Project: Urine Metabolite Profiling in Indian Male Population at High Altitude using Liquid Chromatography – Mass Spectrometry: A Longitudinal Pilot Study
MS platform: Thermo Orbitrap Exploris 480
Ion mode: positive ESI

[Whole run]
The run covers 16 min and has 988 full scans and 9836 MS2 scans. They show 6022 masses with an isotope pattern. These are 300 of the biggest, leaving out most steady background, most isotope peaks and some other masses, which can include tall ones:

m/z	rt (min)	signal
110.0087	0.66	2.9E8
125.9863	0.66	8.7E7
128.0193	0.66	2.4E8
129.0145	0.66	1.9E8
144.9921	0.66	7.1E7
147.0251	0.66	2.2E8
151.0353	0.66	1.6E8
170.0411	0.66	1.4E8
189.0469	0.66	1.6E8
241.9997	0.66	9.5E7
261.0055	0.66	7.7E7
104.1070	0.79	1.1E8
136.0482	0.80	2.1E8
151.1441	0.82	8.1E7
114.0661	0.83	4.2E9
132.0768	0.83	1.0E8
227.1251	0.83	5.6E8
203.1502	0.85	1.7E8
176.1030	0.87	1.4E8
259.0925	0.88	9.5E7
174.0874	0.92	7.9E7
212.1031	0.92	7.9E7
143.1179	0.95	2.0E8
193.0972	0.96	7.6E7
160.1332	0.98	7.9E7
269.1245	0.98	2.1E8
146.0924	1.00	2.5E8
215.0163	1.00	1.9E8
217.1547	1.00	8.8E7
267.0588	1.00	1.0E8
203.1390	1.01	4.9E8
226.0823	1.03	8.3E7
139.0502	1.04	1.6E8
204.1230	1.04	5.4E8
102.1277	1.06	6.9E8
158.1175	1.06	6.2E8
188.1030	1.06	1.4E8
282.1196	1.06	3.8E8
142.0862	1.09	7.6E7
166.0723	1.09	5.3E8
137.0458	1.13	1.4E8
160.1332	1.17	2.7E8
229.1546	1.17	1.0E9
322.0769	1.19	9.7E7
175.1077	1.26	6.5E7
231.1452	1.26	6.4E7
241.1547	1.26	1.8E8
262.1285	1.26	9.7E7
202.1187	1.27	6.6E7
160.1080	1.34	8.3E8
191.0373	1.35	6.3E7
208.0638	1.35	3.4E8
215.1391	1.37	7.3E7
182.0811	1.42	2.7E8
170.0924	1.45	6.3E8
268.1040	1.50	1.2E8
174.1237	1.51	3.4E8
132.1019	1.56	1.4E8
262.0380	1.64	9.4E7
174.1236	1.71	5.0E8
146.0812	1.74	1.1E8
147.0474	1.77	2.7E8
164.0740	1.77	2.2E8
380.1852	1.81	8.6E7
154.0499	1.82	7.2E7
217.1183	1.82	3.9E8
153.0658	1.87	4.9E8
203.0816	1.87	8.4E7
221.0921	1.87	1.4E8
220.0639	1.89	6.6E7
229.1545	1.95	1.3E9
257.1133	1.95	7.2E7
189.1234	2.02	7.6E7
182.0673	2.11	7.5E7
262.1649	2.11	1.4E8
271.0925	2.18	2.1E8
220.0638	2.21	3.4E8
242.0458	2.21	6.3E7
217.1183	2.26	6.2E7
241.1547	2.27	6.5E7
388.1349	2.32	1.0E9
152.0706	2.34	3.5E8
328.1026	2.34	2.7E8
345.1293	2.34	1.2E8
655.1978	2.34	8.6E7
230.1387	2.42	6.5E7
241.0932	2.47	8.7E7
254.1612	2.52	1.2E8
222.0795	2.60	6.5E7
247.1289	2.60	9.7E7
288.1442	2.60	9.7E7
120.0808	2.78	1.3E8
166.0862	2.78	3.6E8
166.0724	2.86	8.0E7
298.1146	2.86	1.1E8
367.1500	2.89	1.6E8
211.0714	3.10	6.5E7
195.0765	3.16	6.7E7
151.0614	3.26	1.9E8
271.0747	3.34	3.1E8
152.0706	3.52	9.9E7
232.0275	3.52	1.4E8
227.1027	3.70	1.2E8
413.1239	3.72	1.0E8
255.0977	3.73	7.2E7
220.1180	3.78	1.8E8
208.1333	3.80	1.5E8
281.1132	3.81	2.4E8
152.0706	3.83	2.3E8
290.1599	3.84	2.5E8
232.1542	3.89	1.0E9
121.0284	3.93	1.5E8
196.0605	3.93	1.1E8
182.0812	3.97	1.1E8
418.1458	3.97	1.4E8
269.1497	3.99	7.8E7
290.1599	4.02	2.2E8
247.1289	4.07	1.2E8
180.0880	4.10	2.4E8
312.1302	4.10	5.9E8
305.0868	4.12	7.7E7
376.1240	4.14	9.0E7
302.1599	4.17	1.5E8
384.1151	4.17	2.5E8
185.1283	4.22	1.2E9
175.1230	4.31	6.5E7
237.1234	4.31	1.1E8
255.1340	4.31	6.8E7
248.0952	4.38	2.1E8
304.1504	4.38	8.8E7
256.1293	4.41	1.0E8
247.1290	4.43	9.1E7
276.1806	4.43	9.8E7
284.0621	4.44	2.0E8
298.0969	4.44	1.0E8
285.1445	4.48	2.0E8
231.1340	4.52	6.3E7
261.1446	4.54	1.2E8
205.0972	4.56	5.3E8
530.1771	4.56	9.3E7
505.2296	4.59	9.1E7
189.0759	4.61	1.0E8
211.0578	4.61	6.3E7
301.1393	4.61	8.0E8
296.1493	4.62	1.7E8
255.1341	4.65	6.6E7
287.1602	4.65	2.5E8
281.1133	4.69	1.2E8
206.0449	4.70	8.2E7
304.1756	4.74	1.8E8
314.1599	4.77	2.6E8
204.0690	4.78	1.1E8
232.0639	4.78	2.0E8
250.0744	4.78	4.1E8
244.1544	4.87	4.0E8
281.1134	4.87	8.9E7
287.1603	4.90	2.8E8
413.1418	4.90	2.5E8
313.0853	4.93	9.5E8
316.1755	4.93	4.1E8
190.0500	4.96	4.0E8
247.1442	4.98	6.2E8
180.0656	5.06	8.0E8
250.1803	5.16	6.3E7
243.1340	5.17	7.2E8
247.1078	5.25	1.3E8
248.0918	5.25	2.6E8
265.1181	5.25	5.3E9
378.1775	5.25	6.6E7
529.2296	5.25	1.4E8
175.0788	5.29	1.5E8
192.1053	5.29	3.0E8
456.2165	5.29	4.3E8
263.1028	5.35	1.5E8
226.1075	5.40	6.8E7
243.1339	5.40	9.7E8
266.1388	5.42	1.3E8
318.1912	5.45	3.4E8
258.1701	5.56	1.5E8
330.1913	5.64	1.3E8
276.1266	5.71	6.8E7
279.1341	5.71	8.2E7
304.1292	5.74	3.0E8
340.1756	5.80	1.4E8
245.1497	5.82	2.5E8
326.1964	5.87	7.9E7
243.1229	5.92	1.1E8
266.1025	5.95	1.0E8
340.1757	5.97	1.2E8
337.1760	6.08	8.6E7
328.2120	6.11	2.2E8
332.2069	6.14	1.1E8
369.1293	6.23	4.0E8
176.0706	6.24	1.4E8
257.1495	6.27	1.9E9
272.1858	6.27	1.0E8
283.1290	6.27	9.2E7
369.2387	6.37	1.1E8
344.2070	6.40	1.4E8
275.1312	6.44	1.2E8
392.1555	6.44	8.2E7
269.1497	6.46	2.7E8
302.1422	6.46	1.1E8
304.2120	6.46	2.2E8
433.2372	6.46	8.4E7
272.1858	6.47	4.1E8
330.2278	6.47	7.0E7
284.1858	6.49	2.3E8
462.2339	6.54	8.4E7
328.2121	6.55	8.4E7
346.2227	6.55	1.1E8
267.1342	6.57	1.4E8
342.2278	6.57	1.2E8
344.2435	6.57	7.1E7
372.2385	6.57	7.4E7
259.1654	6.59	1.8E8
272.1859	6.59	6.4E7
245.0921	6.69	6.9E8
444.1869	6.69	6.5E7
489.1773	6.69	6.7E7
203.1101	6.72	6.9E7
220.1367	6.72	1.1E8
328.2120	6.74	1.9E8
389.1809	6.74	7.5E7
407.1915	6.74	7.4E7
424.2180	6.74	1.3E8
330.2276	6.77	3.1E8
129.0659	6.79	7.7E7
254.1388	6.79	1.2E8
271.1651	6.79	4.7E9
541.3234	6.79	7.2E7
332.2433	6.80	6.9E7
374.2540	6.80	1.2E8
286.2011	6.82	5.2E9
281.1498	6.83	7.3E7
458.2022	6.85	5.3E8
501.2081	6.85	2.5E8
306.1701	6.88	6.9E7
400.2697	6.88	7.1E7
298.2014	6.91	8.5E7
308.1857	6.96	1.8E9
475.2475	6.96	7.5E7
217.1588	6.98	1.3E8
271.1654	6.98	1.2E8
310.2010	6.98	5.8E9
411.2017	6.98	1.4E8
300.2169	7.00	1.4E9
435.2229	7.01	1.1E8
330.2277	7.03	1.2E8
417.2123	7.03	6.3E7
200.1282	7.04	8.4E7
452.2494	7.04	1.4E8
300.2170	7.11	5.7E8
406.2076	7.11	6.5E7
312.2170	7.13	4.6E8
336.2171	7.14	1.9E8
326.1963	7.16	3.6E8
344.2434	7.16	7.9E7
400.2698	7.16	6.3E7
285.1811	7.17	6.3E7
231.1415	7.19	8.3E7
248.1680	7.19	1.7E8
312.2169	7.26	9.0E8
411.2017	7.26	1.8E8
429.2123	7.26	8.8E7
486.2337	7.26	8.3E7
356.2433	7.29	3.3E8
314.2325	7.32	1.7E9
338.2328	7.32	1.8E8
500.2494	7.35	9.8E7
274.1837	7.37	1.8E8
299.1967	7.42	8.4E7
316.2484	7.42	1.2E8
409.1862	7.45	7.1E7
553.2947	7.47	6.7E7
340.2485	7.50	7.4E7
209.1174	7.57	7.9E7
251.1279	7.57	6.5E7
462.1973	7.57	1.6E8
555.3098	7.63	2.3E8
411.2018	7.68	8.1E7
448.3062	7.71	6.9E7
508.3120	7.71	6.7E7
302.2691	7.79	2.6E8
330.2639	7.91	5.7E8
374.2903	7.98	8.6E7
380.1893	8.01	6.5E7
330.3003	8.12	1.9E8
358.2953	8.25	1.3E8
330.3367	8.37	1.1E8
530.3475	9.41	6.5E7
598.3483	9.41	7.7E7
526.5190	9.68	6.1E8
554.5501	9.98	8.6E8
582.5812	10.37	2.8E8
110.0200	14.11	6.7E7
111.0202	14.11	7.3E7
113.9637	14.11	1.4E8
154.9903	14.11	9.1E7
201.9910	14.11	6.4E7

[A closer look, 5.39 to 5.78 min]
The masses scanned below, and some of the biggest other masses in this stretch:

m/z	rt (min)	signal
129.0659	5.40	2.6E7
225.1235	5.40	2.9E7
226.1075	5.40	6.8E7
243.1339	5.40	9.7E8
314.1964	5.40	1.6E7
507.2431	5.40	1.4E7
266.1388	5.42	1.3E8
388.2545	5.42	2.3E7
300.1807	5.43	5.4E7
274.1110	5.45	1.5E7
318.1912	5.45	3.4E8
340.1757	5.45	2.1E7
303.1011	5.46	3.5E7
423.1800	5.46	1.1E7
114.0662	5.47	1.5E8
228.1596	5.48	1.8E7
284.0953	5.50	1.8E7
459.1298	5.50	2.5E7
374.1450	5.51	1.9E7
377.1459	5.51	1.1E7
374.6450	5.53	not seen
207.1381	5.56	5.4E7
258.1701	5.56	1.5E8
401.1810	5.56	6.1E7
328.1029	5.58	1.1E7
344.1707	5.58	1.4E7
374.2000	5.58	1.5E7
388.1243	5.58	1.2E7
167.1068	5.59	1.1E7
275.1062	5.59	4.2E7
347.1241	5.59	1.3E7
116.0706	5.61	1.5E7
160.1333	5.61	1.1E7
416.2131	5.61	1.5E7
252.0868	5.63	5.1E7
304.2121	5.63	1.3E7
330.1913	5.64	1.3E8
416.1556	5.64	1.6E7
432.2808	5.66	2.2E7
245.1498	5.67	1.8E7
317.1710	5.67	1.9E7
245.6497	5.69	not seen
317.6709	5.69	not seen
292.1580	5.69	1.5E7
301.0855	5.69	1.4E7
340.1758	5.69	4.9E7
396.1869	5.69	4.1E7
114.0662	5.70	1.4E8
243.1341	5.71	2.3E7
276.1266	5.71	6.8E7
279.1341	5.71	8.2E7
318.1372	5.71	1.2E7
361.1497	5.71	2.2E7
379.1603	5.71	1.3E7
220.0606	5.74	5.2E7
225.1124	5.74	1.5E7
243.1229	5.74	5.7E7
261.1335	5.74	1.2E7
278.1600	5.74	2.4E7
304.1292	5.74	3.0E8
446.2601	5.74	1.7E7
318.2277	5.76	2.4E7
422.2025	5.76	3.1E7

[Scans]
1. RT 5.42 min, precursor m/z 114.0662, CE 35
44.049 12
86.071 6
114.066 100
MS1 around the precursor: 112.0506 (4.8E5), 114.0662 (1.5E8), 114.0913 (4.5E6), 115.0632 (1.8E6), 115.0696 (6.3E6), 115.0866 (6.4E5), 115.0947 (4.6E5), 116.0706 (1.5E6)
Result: [M+H]+ of C4H7N3O, probably Creatinine, CN1CC(=O)NC1=N. (p = 0.85).
Chance of each structure for C4H7N3O [M+H]+: Creatinine, CN1CC(=O)NC1=N, p=85% | other, p=15%
Peaks: 44.049 = C2H6N+ | 86.071 = C3H8N3+ | 114.066 = C4H8N3O+ (precursor)

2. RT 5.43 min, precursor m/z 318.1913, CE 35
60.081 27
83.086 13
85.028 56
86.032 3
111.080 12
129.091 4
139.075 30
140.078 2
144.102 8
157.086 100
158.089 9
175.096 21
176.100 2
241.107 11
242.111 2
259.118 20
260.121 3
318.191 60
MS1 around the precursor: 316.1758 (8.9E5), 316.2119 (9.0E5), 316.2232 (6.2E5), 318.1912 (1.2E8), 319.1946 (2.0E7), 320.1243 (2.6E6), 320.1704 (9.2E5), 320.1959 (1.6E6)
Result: Tentatively the lipid CAR 8:1;O2 (C15H27NO6, [M+H]+). (p = 0.53).
Peaks: 60.081 = C3H10N+ | 83.086 = C6H11+ | 85.028 = C4H5O2+ | 111.080 = C7H11O+ | 129.091 = C7H13O2+ | 139.075 = C8H11O2+ | 144.102 = C7H14NO2+ | 157.086 = C8H13O3+ | 175.096 = C8H15O4+ | 241.107 = C12H17O5+ | 259.118 = C12H19O6+ | 318.191 = C15H28NO6+ (precursor)

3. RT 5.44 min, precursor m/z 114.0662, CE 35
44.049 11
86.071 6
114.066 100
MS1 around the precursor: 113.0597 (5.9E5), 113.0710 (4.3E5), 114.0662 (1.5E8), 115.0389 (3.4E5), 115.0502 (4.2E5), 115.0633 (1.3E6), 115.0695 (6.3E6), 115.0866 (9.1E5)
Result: [M+H]+ of C4H7N3O, probably Creatinine, CN1CC(=O)NC1=N. (p = 0.85).
Chance of each structure for C4H7N3O [M+H]+: Creatinine, CN1CC(=O)NC1=N, p=85% | other, p=15%
Peaks: 44.049 = C2H6N+ | 86.071 = C3H8N3+ | 114.066 = C4H8N3O+ (precursor)

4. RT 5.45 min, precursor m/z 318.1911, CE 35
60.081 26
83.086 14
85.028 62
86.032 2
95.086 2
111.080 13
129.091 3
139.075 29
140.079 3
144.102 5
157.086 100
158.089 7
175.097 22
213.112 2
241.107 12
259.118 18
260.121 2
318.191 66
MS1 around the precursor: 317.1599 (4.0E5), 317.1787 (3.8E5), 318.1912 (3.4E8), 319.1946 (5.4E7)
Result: Tentatively the lipid CAR 8:1;O2 (C15H27NO6, [M+H]+). (p = 0.53).
Peaks: 60.081 = C3H10N+ | 83.086 = C6H11+ | 85.028 = C4H5O2+ | 111.080 = C7H11O+ | 139.075 = C8H11O2+ | 144.102 = C7H14NO2+ | 157.086 = C8H13O3+ | 175.097 = C8H15O4+ | 241.107 = C12H17O5+ | 259.118 = C12H19O6+ | 318.191 = C15H28NO6+ (precursor)

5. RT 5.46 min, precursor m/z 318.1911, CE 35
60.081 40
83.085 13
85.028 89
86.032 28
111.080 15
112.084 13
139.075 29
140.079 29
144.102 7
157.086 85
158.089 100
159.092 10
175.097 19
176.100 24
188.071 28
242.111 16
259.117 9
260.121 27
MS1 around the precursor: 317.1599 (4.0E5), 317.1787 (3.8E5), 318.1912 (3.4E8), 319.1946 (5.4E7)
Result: Level 3: CAR 8:1;O2 | C15H27NO6 | [M+H]+. Only the carbons, unsaturation and extra oxygens of the chain are known.
Peaks: 60.081 = C3H10N+ | 83.085 = C6H11+ | 85.028 = C4H5O2+ | 111.080 = C7H11O+ | 139.075 = C8H11O2+ | 144.102 = C7H14NO2+ | 157.086 = C8H13O3+ | 175.097 = C8H15O4+ | 259.117 = C12H19O6+

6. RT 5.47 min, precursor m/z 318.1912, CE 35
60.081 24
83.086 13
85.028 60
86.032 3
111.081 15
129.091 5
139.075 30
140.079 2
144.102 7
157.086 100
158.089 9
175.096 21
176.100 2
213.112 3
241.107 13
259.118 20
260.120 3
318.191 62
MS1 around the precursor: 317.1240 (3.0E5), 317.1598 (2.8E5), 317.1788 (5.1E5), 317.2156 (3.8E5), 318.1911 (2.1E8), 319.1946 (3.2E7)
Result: Tentatively the lipid CAR 8:1;O2 (C15H27NO6, [M+H]+). (p = 0.53).
Peaks: 60.081 = C3H10N+ | 83.086 = C6H11+ | 85.028 = C4H5O2+ | 111.081 = C7H11O+ | 129.091 = C7H13O2+ | 139.075 = C8H11O2+ | 144.102 = C7H14NO2+ | 157.086 = C8H13O3+ | 175.096 = C8H15O4+ | 241.107 = C12H17O5+ | 259.118 = C12H19O6+ | 318.191 = C15H28NO6+ (precursor)

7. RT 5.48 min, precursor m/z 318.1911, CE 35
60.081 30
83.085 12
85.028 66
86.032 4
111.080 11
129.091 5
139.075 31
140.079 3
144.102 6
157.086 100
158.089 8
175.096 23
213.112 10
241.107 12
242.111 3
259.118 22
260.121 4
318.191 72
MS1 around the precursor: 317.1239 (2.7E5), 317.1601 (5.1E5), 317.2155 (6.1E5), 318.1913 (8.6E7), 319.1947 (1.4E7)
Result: Tentatively the lipid CAR 8:1;O2 (C15H27NO6, [M+H]+). (p = 0.53).
Peaks: 60.081 = C3H10N+ | 83.085 = C6H11+ | 85.028 = C4H5O2+ | 111.080 = C7H11O+ | 129.091 = C7H13O2+ | 139.075 = C8H11O2+ | 144.102 = C7H14NO2+ | 157.086 = C8H13O3+ | 175.096 = C8H15O4+ | 213.112 = C11H17O4+ | 241.107 = C12H17O5+ | 259.118 = C12H19O6+ | 318.191 = C15H28NO6+ (precursor)

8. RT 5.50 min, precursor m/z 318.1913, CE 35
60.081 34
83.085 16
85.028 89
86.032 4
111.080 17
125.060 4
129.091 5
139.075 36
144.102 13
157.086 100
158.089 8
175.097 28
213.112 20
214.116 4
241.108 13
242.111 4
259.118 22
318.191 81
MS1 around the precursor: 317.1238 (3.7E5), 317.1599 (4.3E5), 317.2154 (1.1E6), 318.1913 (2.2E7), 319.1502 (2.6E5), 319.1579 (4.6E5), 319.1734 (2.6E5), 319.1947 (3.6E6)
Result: Tentatively the lipid CAR 8:1;O2 (C15H27NO6, [M+H]+). (p = 0.53).
Peaks: 60.081 = C3H10N+ | 83.085 = C6H11+ | 85.028 = C4H5O2+ | 111.080 = C7H11O+ | 125.060 = C7H9O2+ | 129.091 = C7H13O2+ | 139.075 = C8H11O2+ | 144.102 = C7H14NO2+ | 157.086 = C8H13O3+ | 175.097 = C8H15O4+ | 213.112 = C11H17O4+ | 241.108 = C12H17O5+ | 259.118 = C12H19O6+ | 318.191 = C15H28NO6+ (precursor)

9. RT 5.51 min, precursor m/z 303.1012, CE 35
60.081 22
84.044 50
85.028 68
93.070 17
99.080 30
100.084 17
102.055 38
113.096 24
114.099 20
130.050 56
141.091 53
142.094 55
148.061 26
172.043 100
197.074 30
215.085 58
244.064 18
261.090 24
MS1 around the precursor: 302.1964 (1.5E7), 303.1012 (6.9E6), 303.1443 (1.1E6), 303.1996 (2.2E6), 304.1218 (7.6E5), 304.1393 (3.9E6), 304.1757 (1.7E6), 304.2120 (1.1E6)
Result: C12H19N2O5S+; most likely C12H18N2O5S as [M+H]+. No structure assigned. (p = 0.80). Class: Carboxylic acids and derivatives.
Peaks: 60.081 = C3H10N+ | 84.044 = C4H6NO+ | 85.028 = C4H5O2+ | 93.070 = C7H9+ | 99.080 = C6H11O+ | 102.055 = C4H8NO2+ | 113.096 = C7H13O+ | 130.050 = C5H8NO3+ | 141.091 = C8H13O2+ | 148.061 = C5H10NO4+ | 172.043 = C7H10NO2S+ | 197.074 = C9H13N2OS+ | 215.085 = C9H15N2O2S+ | 244.064 = C10H14NO4S+ | 261.090 = C10H17N2O4S+

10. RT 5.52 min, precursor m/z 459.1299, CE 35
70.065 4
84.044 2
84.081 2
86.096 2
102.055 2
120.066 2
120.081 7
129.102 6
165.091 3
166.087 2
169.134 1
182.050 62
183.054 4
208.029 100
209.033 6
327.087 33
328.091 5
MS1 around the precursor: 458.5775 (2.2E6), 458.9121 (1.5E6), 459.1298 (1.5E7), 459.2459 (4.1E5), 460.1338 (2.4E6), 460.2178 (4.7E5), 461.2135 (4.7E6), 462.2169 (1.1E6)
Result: [M+H]+ of C16H22N6O8S, probably CSc1nc(NC(=O)NC(C(=O)O)C(C)O)c2ncn(C3OC(CO)C(O)C3O)c2n1. (p = 0.74).
Chance of each structure for C16H22N6O8S [M+H]+: CSc1nc(NC(=O)NC(C(=O)O)C(C)O)c2ncn(C3OC(CO)C(O)C3O)c2n1, p=74% | other, p=26%
Peaks: 120.081 = C8H10N+ | 129.102 = C6H13N2O+ | 182.050 = C6H8N5S+ | 208.029 = C7H6N5OS+ | 327.087 = C11H15N6O4S+ (piece *n1cnc2c(NC(=O)NC(C(=O)O)C(C)O)nc(SC)nc21)

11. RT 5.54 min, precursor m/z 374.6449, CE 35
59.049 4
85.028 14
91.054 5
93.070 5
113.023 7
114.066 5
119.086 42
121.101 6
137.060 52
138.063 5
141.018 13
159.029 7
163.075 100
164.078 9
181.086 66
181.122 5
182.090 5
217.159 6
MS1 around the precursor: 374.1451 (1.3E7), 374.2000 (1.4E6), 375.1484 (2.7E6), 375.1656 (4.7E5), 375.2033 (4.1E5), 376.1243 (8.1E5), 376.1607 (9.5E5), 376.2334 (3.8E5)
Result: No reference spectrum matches. No confident formula. Fragments with one fitting formula: 159.029 C6H7O5+, 141.018 C6H5O4+, 137.060 C8H9O2+, 121.101 C9H13+, 119.086 C9H11+, 113.023 C5H5O3+, 85.028 C4H5O2+.

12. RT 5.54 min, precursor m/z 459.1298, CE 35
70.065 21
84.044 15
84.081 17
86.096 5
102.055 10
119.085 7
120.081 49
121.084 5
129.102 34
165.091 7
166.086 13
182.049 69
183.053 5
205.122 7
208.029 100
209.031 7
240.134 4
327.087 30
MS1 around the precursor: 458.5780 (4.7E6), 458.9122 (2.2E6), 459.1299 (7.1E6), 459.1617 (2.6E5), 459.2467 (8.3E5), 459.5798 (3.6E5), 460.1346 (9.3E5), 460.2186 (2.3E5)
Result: Tentatively CSc1nc(NC(=O)NC(C(=O)O)C(C)O)c2ncn(C3OC(CO)C(O)C3O)c2n1 (C16H22N6O8S, [M+H]+). This scan alone may not settle the call. (p = 0.70) The spectrum may be mixed.
Chance of each structure for C16H22N6O8S [M+H]+: CSc1nc(NC(=O)NC(C(=O)O)C(C)O)c2ncn(C3OC(CO)C(O)C3O)c2n1, p=70% | other, p=30%
Peaks: 70.065 = C4H8N+ | 84.044 = C4H6NO+ | 84.081 = C5H10N+ | 86.096 = C5H12N+ | 102.055 = C4H8NO2+ | 119.085 = C9H11+ | 120.081 = C8H10N+ | 129.102 = C6H13N2O+ | 166.086 = C9H12NO2+ | 182.049 = C6H8N5S+ | 208.029 = C7H6N5OS+ | 327.087 = C11H15N6O4S+

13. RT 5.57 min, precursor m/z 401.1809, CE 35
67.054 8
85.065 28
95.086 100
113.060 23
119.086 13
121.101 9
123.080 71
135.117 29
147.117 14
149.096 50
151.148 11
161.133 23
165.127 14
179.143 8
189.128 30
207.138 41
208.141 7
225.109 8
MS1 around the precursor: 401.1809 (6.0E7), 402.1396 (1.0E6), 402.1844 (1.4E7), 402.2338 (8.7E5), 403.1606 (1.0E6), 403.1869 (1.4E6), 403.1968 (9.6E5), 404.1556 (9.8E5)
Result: C19H29O9+; most likely C19H28O9 as [M+H]+. No structure assigned. (p = 0.85).
Peaks: 67.054 = C5H7+ | 85.065 = C5H9O+ | 95.086 = C7H11+ | 113.060 = C6H9O2+ | 119.086 = C9H11+ | 121.101 = C9H13+ | 123.080 = C8H11O+ | 135.117 = C10H15+ | 147.117 = C11H15+ | 149.096 = C10H13O+ | 151.148 = C11H19+ | 161.133 = C12H17+ | 165.127 = C11H17O+ | 179.143 = C12H19O+ | 189.128 = C13H17O+ | 207.138 = C13H19O2+

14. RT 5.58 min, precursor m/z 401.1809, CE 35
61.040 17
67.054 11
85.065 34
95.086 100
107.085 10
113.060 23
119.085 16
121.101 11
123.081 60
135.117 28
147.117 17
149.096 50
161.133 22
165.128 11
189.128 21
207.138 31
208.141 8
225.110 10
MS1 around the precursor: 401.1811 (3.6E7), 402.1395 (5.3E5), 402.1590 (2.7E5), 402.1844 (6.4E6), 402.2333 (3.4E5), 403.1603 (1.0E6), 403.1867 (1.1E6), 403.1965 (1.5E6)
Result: C19H29O9+; most likely C19H28O9 as [M+H]+. No structure assigned. (p = 0.85).
Peaks: 67.054 = C5H7+ | 85.065 = C5H9O+ | 95.086 = C7H11+ | 107.085 = C8H11+ | 113.060 = C6H9O2+ | 119.085 = C9H11+ | 121.101 = C9H13+ | 123.081 = C8H11O+ | 135.117 = C10H15+ | 147.117 = C11H15+ | 149.096 = C10H13O+ | 161.133 = C12H17+ | 165.128 = C11H17O+ | 189.128 = C13H17O+ | 207.138 = C13H19O2+

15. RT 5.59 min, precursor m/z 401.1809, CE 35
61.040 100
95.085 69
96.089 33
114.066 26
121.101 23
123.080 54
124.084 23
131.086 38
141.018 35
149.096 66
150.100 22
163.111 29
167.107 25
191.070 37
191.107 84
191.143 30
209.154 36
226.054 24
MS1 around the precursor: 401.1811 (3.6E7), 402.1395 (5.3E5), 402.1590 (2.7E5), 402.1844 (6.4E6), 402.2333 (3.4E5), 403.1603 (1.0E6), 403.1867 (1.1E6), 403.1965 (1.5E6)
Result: Tentative composition C19H29O9+. (p = 0.76).
Peaks: 95.085 = C7H11+ | 121.101 = C9H13+ | 123.080 = C8H11O+ | 131.086 = C10H11+ | 141.018 = C6H5O4+ | 149.096 = C10H13O+ | 163.111 = C11H15O+ | 167.107 = C10H15O2+ | 191.070 = C11H11O3+ | 191.107 = C12H15O2+ | 191.143 = C13H19O+ | 209.154 = C13H21O2+

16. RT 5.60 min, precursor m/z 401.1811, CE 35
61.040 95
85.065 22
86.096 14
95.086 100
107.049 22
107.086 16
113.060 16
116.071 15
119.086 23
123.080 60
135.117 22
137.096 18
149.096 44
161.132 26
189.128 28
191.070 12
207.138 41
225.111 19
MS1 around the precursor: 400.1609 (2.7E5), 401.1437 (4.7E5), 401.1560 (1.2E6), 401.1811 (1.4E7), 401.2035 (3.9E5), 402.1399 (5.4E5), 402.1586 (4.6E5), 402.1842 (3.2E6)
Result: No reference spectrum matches. No confident formula. Fragments with one fitting formula: 161.132 C12H17+, 149.096 C10H13O+, 137.096 C9H13O+, 135.117 C10H15+, 123.080 C8H11O+, 119.086 C9H11+, 116.071 C5H10NO2+, 113.060 C6H9O2+, 107.086 C8H11+, 107.049 C7H7O+, 95.086 C7H11+, 86.096 C5H12N+, 85.065 C5H9O+.

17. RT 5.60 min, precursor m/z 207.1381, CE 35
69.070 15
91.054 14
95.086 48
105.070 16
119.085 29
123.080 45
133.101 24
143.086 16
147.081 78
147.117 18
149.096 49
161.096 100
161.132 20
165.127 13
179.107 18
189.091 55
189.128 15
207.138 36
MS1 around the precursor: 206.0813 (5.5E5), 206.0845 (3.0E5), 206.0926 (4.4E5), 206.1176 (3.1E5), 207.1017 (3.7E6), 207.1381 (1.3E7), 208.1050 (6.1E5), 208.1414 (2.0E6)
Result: Appears at about the same time as scan 13, which has this ion among its fragments, so it may be a piece formed before the scan. Without that clue: The ion is C13H19O2+. This scan alone may not settle the call. (p = 0.97).
Peaks: 69.070 = C5H9+ | 91.054 = C7H7+ | 95.086 = C7H11+ | 105.070 = C8H9+ | 119.085 = C9H11+ | 123.080 = C8H11O+ | 133.101 = C10H13+ | 143.086 = C11H11+ | 147.081 = C10H11O+ | 147.117 = C11H15+ | 149.096 = C10H13O+ | 161.096 = C11H13O+ | 161.132 = C12H17+ | 165.127 = C11H17O+ | 179.107 = C11H15O2+ | 189.128 = C13H17O+ | 207.138 = C13H19O2+ (precursor)

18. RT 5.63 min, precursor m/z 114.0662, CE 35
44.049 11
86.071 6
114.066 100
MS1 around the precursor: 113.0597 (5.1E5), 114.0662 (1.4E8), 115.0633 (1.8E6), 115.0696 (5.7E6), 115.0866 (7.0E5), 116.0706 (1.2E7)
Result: [M+H]+ of C4H7N3O, probably Creatinine, CN1CC(=O)NC1=N. (p = 0.85).
Chance of each structure for C4H7N3O [M+H]+: Creatinine, CN1CC(=O)NC1=N, p=85% | other, p=15%
Peaks: 44.049 = C2H6N+ | 86.071 = C3H8N3+ | 114.066 = C4H8N3O+ (precursor)

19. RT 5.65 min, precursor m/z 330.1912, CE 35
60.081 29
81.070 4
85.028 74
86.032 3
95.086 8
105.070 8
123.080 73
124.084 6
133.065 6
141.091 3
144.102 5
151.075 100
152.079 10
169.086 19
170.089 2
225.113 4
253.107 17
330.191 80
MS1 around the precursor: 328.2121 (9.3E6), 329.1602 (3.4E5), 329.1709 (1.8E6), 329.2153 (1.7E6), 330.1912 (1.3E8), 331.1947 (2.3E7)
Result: Fragments are those of a acylcarnitine. Mass fits CAR 9:2;O2, C16H27NO6, as [M+H]+. Only the carbons, unsaturation and extra oxygens of the chain are known.
Peaks: 60.081 = C3H10N+ | 85.028 = C4H5O2+ | 95.086 = C7H11+ | 105.070 = C8H9+ | 123.080 = C8H11O+ | 133.065 = C9H9O+ | 144.102 = C7H14NO2+ | 151.075 = C9H11O2+ | 169.086 = C9H13O3+ | 225.113 = C12H17O4+ | 253.107 = C13H17O5+ | 330.191 = C16H28NO6+ (precursor)

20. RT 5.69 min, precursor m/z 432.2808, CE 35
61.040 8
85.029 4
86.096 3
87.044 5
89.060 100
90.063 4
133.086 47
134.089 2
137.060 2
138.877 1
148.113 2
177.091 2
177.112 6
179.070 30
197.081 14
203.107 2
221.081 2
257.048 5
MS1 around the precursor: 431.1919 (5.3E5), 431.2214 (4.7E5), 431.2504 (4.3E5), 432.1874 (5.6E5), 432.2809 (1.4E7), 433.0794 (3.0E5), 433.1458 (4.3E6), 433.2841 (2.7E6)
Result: [M+NH4]+ of C18H38O10, probably Nonaethylene glycol, OCCOCCOCCOCCOCCOCCOCCOCCOCCO. (p = 0.74).
Chance of each structure for C18H38O10 [M+NH4]+: Nonaethylene glycol, OCCOCCOCCOCCOCCOCCOCCOCCOCCO, p=74% | other, p=26%
Peaks: 87.044 = C4H7O2+ | 89.060 = C4H9O2+ (piece *CCOCCO) | 133.086 = C6H13O3+ (piece *CCOCCOCCO) | 177.112 = C8H17O4+ (piece *CCOCCOCCOCCO) | 179.070 = C10H11O3+ | 197.081 = C10H13O4+

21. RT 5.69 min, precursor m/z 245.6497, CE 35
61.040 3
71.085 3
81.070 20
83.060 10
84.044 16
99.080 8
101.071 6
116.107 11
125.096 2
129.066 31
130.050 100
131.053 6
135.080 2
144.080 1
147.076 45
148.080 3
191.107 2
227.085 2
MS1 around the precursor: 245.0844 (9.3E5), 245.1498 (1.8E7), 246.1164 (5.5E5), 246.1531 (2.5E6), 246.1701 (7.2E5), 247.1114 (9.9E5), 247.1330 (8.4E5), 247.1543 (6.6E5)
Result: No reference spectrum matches. No confident formula.

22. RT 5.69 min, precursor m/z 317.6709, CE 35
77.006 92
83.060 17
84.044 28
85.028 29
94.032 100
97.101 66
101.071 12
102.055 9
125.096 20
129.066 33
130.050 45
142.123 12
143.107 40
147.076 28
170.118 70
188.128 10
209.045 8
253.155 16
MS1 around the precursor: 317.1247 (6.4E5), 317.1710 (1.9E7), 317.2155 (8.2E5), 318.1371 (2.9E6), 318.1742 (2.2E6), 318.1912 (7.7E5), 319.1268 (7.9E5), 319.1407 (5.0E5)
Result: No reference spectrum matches. No confident formula. Fragments with one fitting formula: 102.055 C4H8NO2+, 101.071 C4H9N2O+, 97.101 C7H13+, 85.028 C4H5O2+, 84.044 C4H6NO+, 83.060 C4H7N2+. Often a marker: 84.044 (glutamate or glutamine fragment); isomers are possible.

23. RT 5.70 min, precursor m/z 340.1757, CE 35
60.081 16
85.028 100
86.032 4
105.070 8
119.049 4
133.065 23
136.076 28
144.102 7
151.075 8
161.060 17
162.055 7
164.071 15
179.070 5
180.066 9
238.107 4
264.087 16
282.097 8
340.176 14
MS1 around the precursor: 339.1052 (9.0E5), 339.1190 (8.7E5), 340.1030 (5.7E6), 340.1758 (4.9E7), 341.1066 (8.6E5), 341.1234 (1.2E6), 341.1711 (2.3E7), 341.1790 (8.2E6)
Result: Tentatively the lipid CAR 10:4;O2 (C17H25NO6, [M+H]+). (p = 0.50).
Peaks: 60.081 = C3H10N+ | 85.028 = C4H5O2+ | 105.070 = C8H9+ | 119.049 = C8H7O+ | 133.065 = C9H9O+ | 136.076 = C8H10NO+ | 144.102 = C7H14NO2+ | 151.075 = C9H11O2+ | 161.060 = C10H9O2+ | 162.055 = C9H8NO2+ | 164.071 = C9H10NO2+ | 179.070 = C10H11O3+ | 180.066 = C9H10NO3+ | 282.097 = C13H16NO6+ | 340.176 = C17H26NO6+ (precursor)

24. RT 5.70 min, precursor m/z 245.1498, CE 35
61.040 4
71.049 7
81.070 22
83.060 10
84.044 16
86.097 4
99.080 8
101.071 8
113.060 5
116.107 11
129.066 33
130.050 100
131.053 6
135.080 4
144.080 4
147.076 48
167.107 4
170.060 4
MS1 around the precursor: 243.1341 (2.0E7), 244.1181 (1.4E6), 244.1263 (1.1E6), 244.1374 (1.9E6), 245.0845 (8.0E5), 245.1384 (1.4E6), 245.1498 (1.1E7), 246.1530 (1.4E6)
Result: Likely hexanoylglutamine, CCCCCC(=O)NC(CCC(N)=O)C(=O)O or a close isomer (C11H20N2O4, [M+H]+). (p = 0.85).
Chance of each structure for C11H20N2O4 [M+H]+: hexanoylglutamine, CCCCCC(=O)NC(CCC(N)=O)C(=O)O, p=46% | isocaproylglutamine, CC(C)CCC(=O)NC(CCC(N)=O)C(=O)O, p=29% | other, p=25%
Peaks: 71.049 = C4H7O+ | 81.070 = C6H9+ | 83.060 = C4H7N2+ | 84.044 = C4H6NO+ | 99.080 = C6H11O+ | 101.071 = C4H9N2O+ | 113.060 = C6H9O2+ | 116.107 = C6H14NO+ | 129.066 = C5H9N2O2+ | 130.050 = C5H8NO3+ | 135.080 = C9H11O+ | 144.080 = C10H10N+ | 147.076 = C5H11N2O3+

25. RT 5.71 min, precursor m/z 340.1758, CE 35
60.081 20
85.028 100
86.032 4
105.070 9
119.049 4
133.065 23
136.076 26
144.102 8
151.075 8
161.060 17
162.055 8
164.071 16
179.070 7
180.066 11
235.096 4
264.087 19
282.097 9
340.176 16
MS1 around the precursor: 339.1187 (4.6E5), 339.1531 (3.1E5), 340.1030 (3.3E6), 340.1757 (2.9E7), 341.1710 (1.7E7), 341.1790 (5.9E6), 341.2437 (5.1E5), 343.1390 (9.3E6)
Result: Tentatively the lipid CAR 10:4;O2 (C17H25NO6, [M+H]+). (p = 0.52).
Peaks: 60.081 = C3H10N+ | 85.028 = C4H5O2+ | 105.070 = C8H9+ | 133.065 = C9H9O+ | 136.076 = C8H10NO+ | 144.102 = C7H14NO2+ | 151.075 = C9H11O2+ | 161.060 = C10H9O2+ | 162.055 = C9H8NO2+ | 164.071 = C9H10NO2+ | 179.070 = C10H11O3+ | 180.066 = C9H10NO3+ | 282.097 = C13H16NO6+ | 340.176 = C17H26NO6+ (precursor)

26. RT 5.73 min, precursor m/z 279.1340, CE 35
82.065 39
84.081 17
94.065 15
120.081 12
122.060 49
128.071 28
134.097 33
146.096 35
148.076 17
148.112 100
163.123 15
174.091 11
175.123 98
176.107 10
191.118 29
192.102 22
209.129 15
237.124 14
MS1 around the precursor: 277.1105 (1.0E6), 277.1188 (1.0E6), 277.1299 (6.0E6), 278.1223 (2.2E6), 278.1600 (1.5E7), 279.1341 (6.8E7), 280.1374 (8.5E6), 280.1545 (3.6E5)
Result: Tentative composition C14H19N2O4+. (p = 0.52).
Peaks: 82.065 = C5H8N+ | 84.081 = C5H10N+ | 94.065 = C6H8N+ | 120.081 = C8H10N+ | 122.060 = C7H8NO+ | 128.071 = C6H10NO2+ | 134.097 = C9H12N+ | 146.096 = C10H12N+ | 148.076 = C9H10NO+ | 148.112 = C10H14N+ | 163.123 = C10H15N2+ | 174.091 = C11H12NO+ | 175.123 = C11H15N2+ | 176.107 = C11H14NO+ | 191.118 = C11H15N2O+ | 192.102 = C11H14NO2+ | 209.129 = C11H17N2O2+ | 237.124 = C12H17N2O3+

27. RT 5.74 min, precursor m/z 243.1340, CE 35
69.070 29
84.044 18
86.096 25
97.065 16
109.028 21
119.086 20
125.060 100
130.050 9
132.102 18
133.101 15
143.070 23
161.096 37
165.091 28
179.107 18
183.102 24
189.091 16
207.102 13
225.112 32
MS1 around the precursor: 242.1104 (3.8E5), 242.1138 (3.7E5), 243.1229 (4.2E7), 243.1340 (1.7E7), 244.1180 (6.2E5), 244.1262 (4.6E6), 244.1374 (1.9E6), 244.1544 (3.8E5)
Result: C11H19N2O4+; most likely C11H18N2O4 as [M+H]+. No structure assigned. (p = 0.88) The spectrum may be mixed.
Peaks: 69.070 = C5H9+ | 84.044 = C4H6NO+ | 86.096 = C5H12N+ | 97.065 = C6H9O+ | 109.028 = C6H5O2+ | 119.086 = C9H11+ | 125.060 = C7H9O2+ | 130.050 = C5H8NO3+ | 132.102 = C6H14NO2+ | 133.101 = C10H13+ | 143.070 = C7H11O3+ | 165.091 = C10H13O2+ | 183.102 = C10H15O3+

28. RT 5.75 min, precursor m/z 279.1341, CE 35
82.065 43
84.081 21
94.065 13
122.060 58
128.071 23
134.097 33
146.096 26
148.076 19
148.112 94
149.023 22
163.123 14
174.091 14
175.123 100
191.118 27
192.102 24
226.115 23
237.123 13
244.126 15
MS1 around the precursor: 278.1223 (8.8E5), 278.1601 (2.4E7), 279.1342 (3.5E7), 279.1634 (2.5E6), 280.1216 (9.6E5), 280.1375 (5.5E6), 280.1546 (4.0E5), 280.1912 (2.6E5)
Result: Tentative composition C14H19N2O4+. (p = 0.52).
Peaks: 82.065 = C5H8N+ | 84.081 = C5H10N+ | 94.065 = C6H8N+ | 122.060 = C7H8NO+ | 128.071 = C6H10NO2+ | 134.097 = C9H12N+ | 146.096 = C10H12N+ | 148.076 = C9H10NO+ | 148.112 = C10H14N+ | 149.023 = C8H5O3+ | 163.123 = C10H15N2+ | 174.091 = C11H12NO+ | 175.123 = C11H15N2+ | 191.118 = C11H15N2O+ | 192.102 = C11H14NO2+ | 237.123 = C12H17N2O3+

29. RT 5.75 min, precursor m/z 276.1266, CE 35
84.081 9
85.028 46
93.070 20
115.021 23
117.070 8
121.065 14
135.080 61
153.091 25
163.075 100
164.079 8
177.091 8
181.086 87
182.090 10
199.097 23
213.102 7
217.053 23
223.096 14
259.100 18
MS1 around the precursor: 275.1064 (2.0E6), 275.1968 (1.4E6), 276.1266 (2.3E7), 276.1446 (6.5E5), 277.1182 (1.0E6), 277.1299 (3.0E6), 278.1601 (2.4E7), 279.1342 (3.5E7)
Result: The ion is C12H22NO4S+. This scan alone may not settle the call. (p = 0.97).
Peaks: 85.028 = C4H5O2+ | 93.070 = C7H9+ | 115.021 = C5H7OS+ | 117.070 = C9H9+ | 121.065 = C8H9O+ | 135.080 = C9H11O+ | 153.091 = C9H13O2+ | 163.075 = C10H11O2+ | 177.091 = C11H13O2+ | 181.086 = C10H13O3+ | 199.097 = C10H15O4+ | 217.053 = C9H13O4S+ | 259.100 = C12H19O4S+

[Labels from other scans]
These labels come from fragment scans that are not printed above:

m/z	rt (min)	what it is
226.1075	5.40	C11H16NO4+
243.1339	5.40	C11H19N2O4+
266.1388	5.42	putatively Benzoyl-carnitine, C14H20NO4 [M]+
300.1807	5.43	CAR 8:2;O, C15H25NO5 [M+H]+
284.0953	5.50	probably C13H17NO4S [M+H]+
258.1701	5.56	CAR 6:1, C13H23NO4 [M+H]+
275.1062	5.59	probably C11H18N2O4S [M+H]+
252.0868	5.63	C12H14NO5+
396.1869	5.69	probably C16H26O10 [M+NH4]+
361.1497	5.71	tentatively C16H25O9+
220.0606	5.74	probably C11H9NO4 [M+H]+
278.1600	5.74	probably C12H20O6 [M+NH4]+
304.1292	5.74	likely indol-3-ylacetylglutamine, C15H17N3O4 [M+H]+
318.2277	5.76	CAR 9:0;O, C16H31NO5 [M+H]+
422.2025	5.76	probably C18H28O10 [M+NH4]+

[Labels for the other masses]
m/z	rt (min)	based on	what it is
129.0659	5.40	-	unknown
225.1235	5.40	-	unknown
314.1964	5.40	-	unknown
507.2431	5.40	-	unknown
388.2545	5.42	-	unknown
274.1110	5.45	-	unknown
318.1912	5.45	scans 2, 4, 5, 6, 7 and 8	CAR 8:1;O2, C15H27NO6 [M+H]+
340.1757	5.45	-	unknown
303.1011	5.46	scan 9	probably C12H18N2O5S [M+H]+
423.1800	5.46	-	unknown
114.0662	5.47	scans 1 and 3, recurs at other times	likely Creatinine, C4H7N3O [M+H]+ (perhaps background, or a peak's tail)
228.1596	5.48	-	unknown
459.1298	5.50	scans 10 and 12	likely CSc1nc(NC(=O)NC(C(=O)O)C(C)O)c2ncn(C3OC(CO)C(O)C3O)c2n1, C16H22N6O8S [M+H]+
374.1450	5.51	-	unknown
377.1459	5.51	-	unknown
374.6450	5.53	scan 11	unknown
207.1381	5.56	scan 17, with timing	C13H19O2+, probably an in-source fragment of the molecule that gives 401.1810 (C19H28O9)
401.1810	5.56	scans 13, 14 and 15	probably C19H28O9 [M+H]+
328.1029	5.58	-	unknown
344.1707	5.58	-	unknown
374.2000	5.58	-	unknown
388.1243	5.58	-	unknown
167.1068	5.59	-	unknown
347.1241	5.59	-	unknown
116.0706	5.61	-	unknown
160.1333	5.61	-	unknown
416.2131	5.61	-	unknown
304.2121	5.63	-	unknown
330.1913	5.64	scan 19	CAR 9:2;O2, C16H27NO6 [M+H]+
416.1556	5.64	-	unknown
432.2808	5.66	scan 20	likely Nonaethylene glycol, C18H38O10 [M+NH4]+, usually a lab contaminant
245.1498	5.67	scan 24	likely hexanoylglutamine or an isomer, C11H20N2O4 [M+H]+
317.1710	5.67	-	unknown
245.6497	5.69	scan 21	unknown
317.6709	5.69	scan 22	unknown
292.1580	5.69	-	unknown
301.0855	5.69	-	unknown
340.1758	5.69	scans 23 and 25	tentatively CAR 10:4;O2, C17H25NO6 [M+H]+
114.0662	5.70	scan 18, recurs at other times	likely Creatinine, C4H7N3O [M+H]+ (perhaps background, or a peak's tail)
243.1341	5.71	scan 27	probably C11H18N2O4 [M+H]+ (the spectrum may be mixed)
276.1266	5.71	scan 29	probably C12H22NO4S+
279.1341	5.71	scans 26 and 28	tentatively C14H19N2O4+
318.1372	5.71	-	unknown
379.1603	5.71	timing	probably [M+H]+ of the molecule that gives 396.1869 (C16H26O10)
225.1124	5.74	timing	probably [M+H-2H2O]+ of the molecule that gives 278.1600 (C12H20O6)
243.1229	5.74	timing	probably [M+H-H2O]+ of the molecule that gives 278.1600 (C12H20O6)
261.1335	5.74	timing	probably [M+H]+ of the molecule that gives 278.1600 (C12H20O6)
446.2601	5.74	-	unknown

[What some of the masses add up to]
- At 5.56 min, 2 masses probably come from one molecule, C19H28O9: 401.1810 [M+H]+ and 207.1381 fragment.
- At 5.69 min, 2 masses probably come from one molecule, C16H26O10: 396.1869 [M+NH4]+ and 379.1603 [M+H]+.
- At 5.74 min, 4 masses probably come from one molecule, C12H20O6: 278.1600 [M+NH4]+, 261.1335 [M+H]+, 243.1229 [M+H-H2O]+ and 225.1124 [M+H-2H2O]+.